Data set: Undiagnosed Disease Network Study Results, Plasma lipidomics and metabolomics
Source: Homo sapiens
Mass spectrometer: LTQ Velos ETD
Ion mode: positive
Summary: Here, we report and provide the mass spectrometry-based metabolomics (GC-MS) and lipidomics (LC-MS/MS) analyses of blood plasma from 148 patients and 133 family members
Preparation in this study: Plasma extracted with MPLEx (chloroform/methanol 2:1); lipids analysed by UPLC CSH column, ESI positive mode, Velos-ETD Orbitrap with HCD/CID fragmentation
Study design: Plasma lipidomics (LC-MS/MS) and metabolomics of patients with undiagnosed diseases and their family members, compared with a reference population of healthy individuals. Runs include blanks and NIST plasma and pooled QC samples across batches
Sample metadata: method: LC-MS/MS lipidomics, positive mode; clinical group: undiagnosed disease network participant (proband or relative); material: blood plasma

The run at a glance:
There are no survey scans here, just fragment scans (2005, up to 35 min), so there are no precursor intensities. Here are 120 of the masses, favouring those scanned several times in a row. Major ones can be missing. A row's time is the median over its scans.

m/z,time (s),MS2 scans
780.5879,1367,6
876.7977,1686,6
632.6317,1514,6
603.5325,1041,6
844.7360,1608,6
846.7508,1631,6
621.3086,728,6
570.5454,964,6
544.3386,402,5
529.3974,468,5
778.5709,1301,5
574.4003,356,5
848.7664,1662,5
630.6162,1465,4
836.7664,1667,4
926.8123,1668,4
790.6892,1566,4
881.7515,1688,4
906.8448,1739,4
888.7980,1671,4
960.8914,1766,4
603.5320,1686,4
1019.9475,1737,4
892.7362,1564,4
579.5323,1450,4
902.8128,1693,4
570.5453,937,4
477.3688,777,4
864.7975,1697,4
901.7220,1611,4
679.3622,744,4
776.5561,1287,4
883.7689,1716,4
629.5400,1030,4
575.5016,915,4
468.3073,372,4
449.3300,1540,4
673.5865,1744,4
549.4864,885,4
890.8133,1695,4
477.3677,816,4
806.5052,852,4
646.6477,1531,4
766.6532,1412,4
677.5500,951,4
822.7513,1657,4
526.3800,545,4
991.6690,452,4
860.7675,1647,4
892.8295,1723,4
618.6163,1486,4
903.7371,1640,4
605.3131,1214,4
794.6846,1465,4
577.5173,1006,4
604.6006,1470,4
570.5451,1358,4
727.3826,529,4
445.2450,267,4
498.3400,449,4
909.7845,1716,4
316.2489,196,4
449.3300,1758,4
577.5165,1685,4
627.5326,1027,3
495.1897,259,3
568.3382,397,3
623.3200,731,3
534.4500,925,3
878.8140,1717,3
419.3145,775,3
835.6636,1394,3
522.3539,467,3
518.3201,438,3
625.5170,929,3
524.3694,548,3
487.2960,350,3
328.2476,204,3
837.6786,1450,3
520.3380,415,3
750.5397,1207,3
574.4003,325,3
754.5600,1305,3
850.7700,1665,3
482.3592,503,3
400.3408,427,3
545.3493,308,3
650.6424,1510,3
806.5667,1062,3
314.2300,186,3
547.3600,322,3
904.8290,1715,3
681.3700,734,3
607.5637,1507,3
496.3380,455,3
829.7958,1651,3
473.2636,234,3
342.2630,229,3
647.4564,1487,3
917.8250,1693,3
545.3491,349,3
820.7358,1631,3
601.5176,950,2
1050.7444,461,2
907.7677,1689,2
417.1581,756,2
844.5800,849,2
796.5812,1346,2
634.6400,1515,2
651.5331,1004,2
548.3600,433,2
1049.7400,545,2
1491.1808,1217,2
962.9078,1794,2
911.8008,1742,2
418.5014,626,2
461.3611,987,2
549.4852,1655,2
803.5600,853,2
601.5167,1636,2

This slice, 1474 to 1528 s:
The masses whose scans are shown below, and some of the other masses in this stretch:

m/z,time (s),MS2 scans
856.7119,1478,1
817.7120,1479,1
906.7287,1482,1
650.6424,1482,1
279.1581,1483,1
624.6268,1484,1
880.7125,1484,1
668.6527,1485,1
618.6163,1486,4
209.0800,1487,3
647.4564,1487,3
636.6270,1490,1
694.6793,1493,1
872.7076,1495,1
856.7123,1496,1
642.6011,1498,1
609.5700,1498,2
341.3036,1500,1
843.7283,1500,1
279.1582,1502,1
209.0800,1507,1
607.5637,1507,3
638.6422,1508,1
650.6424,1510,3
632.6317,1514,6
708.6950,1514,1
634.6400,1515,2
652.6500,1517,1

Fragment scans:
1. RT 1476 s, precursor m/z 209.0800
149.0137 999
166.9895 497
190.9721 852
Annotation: Ion formula probably C11H13O4+. Much of the strong signal is not assigned to this ion.

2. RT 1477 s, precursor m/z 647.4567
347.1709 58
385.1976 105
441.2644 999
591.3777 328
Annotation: Composition C42H64O3P+; not identified further. This scan alone may not settle the call.

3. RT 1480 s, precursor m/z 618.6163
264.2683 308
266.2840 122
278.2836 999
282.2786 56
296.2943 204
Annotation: Cer 41:1;O2, C41H81NO3, [M+H-H2O]+; ceramide by its class-specific fragments. Sum composition; the individual chains are not resolved.
Annotated peaks:
264.2683 C18H34N+
266.2840 C18H36N+
278.2836 C19H36N+
282.2786 C18H36NO+
296.2943 C19H38NO+

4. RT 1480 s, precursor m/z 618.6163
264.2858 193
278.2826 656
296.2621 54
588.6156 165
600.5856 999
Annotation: Ion formula probably C41H80NO2+.

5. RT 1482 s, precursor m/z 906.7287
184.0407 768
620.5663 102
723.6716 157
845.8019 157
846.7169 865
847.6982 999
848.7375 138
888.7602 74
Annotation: Ion formula probably C54H101NO7P+. This scan alone may not settle the call.

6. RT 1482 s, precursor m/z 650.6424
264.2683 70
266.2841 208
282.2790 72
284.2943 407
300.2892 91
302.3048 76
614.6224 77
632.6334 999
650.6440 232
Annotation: Composition C42H84NO3+; not identified further.
Annotated peaks:
264.2683 C18H34N+
266.2841 C18H36N+
282.2790 C18H36NO+
284.2943 C18H38NO+
300.2892 C18H38NO2+
302.3048 C18H40NO2+
614.6224 C42H80NO+ (loss of 2 H2O)
632.6334 C42H82NO2+ (loss of H2O)
650.6440 C42H84NO3+ precursor

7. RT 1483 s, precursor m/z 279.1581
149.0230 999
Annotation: Likely formula C16H22O4 ([M+H]+, ion C16H23O4+).
Annotated peaks:
149.0230 C8H5O3+
Possible structures for C16H22O4 [M+H]+ (probability):
Dibutyl phthalate, CCCCOC(=O)c1ccccc1C(=O)OCCCC (27%)
Diisobutyl phthalate, CC(C)COC(=O)c1ccccc1C(=O)OCC(C)C (6%)
Octyl hydrogen phthalate, CCCCCCCCOC(=O)c1ccccc1C(=O)O (5%)
something else (62%)

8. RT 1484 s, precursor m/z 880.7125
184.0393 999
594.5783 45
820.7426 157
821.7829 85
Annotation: A weak lead: PC O-44:4, C52H98NO7P, [M+H]+. This scan alone may not settle the call.
Annotated peaks:
184.0393 C11H6NO2+

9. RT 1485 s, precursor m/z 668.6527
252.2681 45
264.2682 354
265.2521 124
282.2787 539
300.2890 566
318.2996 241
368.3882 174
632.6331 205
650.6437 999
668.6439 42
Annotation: Probably Cer 42:0;O3, C42H85NO4, as [M+H]+.
Annotated peaks:
252.2681 C17H34N+
264.2682 C18H34N+
265.2521 C18H33O+
282.2787 C18H36NO+
300.2890 C18H38NO2+
318.2996 C18H40NO3+
368.3882 C24H50NO+
632.6331 C42H82NO2+ (loss of 2 H2O)
650.6437 C42H84NO3+ (loss of H2O)

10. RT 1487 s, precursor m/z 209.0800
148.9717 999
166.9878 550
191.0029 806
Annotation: Composition C11H13O4+; not identified further. This scan alone may not settle the call. Much of the strong signal is not assigned to this ion.

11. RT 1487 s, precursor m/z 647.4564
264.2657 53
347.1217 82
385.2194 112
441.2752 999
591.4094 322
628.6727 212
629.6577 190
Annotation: Composition C42H64O3P+; not identified further. This scan alone may not settle the call.

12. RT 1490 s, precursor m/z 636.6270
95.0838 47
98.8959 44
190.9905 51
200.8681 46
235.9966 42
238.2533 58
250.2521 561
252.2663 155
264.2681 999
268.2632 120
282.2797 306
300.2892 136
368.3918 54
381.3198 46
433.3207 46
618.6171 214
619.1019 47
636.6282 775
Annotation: Cer 41:1;O2, C41H81NO3, [M+H]+; ceramide by its class-specific fragments.
Annotated peaks:
238.2533 C16H32N+
250.2521 C17H32N+
264.2681 C18H34N+
268.2632 C17H34NO+
282.2797 C18H36NO+
300.2892 C18H38NO2+
618.6171 C41H80NO2+ (loss of H2O)
636.6282 C41H82NO3+ precursor

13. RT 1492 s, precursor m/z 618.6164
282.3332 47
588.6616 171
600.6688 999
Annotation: Reads as inorganic or metal-containing ion.

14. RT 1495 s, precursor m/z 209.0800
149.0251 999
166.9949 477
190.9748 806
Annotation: Ion formula probably C11H13O4+. Much of the strong signal is not assigned to this ion.

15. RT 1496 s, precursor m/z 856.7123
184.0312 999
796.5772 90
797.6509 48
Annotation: Probably PC O-42:2, C50H98NO7P, as [M+H]+. This scan alone may not settle the call.

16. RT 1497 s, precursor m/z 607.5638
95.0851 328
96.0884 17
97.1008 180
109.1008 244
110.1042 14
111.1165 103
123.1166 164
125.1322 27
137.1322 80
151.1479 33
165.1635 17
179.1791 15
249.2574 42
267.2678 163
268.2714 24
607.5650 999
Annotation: Composition C39H75O4+; not identified further.
Annotated peaks:
95.0851 C7H11+
97.1008 C7H13+
109.1008 C8H13+
111.1165 C8H15+
123.1166 C9H15+
125.1322 C9H17+
137.1322 C10H17+
151.1479 C11H19+
165.1635 C12H21+
179.1791 C13H23+
249.2574 C18H33+
267.2678 C18H35O+
607.5650 C39H75O4+ precursor

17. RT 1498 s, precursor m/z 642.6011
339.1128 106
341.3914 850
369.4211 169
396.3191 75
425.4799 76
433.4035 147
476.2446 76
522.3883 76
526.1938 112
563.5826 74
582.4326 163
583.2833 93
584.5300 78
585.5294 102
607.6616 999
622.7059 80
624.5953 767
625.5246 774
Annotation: Ion formula probably C39H80NO5+.

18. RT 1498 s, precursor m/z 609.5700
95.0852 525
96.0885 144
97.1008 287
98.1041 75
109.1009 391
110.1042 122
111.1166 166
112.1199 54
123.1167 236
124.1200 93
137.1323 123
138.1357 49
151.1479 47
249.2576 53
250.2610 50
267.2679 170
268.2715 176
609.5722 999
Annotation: Small ions: 151.1479 C11H19+, 137.1323 C10H17+, 123.1167 C9H15+, 111.1166 C8H15+, 109.1009 C8H13+, 97.1008 C7H13+, 95.0852 C7H11+. Tentative formulas, best first: C41H73N2O+ 0.34.

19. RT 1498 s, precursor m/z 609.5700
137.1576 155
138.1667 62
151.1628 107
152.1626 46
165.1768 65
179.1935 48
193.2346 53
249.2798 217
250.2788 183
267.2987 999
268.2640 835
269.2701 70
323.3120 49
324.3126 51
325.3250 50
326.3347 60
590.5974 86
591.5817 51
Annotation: Ion formula probably C39H75O4+. The selected precursor is its M+2 isotope peak.

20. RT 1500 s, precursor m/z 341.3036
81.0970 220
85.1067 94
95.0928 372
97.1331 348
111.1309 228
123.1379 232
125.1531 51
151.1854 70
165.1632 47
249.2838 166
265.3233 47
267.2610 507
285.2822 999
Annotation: Ion formula probably C21H41O3+. This scan alone may not settle the call. Much of the strong signal is not assigned to this ion.

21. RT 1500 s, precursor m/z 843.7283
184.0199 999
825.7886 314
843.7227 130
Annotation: Ion formula probably C49H100N2O6P+. This scan alone may not settle the call.

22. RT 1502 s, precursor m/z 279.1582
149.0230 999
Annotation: Likely formula C16H22O4 ([M+H]+, ion C16H23O4+). Likely class: Benzene and substituted derivatives.
Annotated peaks:
149.0230 C8H5O3+
Possible structures for C16H22O4 [M+H]+ (probability):
Dibutyl phthalate, CCCCOC(=O)c1ccccc1C(=O)OCCCC (29%)
Diisobutyl phthalate, CC(C)COC(=O)c1ccccc1C(=O)OCC(C)C (8%)
Octyl hydrogen phthalate, CCCCCCCCOC(=O)c1ccccc1C(=O)O (6%)
something else (57%)

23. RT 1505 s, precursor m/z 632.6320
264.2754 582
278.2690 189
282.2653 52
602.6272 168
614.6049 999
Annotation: Ion formula probably C42H82NO2+. This scan alone may not settle the call.

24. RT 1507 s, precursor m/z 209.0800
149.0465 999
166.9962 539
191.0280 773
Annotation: Composition C11H13O4+; not identified further. This scan alone may not settle the call. Much of the strong signal is not assigned to this ion.

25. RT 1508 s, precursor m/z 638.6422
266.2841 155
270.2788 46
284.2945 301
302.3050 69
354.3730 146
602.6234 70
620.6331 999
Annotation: Probably Cer 41:0;O2, C41H83NO3, as [M+H]+.
Annotated peaks:
266.2841 C18H36N+
270.2788 C17H36NO+
284.2945 C18H38NO+
302.3050 C18H40NO2+
354.3730 C23H48NO+
602.6234 C41H80NO+ (loss of 2 H2O)
620.6331 C41H82NO2+ (loss of H2O)

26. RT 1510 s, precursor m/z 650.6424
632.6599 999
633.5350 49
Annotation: Ion formula probably C42H84NO3+. Much of the strong signal is not assigned to this ion.

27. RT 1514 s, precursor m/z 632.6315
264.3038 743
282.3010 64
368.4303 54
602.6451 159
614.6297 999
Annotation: Ion formula probably C42H82NO2+. This scan alone may not settle the call.

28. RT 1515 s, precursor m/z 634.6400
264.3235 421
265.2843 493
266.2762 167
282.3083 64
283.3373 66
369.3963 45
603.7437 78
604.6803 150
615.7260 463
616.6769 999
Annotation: Ion formula probably C42H82NO2+. The selected precursor is its M+2 isotope peak.

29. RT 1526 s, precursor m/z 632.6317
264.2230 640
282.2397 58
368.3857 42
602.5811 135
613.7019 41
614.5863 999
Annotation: Composition C42H82NO2+; not identified further. This scan alone may not settle the call. Much of the strong signal is not assigned to this ion.

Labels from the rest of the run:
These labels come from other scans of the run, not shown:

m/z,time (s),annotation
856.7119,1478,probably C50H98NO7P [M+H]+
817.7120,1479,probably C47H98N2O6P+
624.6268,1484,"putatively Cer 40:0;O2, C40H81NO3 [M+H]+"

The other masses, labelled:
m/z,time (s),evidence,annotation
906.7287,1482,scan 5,tentatively C54H101NO7P+
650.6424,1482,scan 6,C42H84NO3+
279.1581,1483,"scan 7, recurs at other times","probably C16H22O4 [M+H]+ (perhaps background, or a peak's tail)"
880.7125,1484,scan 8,"tentatively PC O-44:4, C52H98NO7P [M+H]+"
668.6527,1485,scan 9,"likely Cer 42:0;O3, C42H85NO4 [M+H]+"
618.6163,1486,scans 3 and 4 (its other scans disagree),"Cer 41:1;O2, C41H81NO3 [M+H-H2O]+"
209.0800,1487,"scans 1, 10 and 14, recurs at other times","tentatively C11H13O4+ (the spectrum may be mixed) (perhaps background, or a peak's tail)"
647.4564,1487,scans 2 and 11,probably C42H64O3P+
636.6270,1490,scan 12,"Cer 41:1;O2, C41H81NO3 [M+H]+"
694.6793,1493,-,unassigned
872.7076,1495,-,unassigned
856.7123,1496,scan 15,"likely PC O-42:2, C50H98NO7P [M+H]+"
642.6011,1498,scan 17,tentatively C39H80NO5+
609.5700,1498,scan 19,perhaps an isotope peak of C39H75O4+
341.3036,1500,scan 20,tentatively C21H41O3+ (the spectrum may be mixed)
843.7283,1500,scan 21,tentatively C49H100N2O6P+
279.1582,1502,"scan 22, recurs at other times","probably C16H22O4 [M+H]+ (perhaps background, or a peak's tail)"
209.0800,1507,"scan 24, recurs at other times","probably C11H13O4+ (the spectrum may be mixed) (perhaps background, or a peak's tail)"
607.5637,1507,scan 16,C39H75O4+
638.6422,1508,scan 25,"likely Cer 41:0;O2, C41H83NO3 [M+H]+"
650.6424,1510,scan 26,tentatively C42H84NO3+ (the spectrum may be mixed)
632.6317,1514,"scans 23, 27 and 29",tentatively C42H82NO2+
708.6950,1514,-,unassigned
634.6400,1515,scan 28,perhaps an isotope peak of C42H82NO2+
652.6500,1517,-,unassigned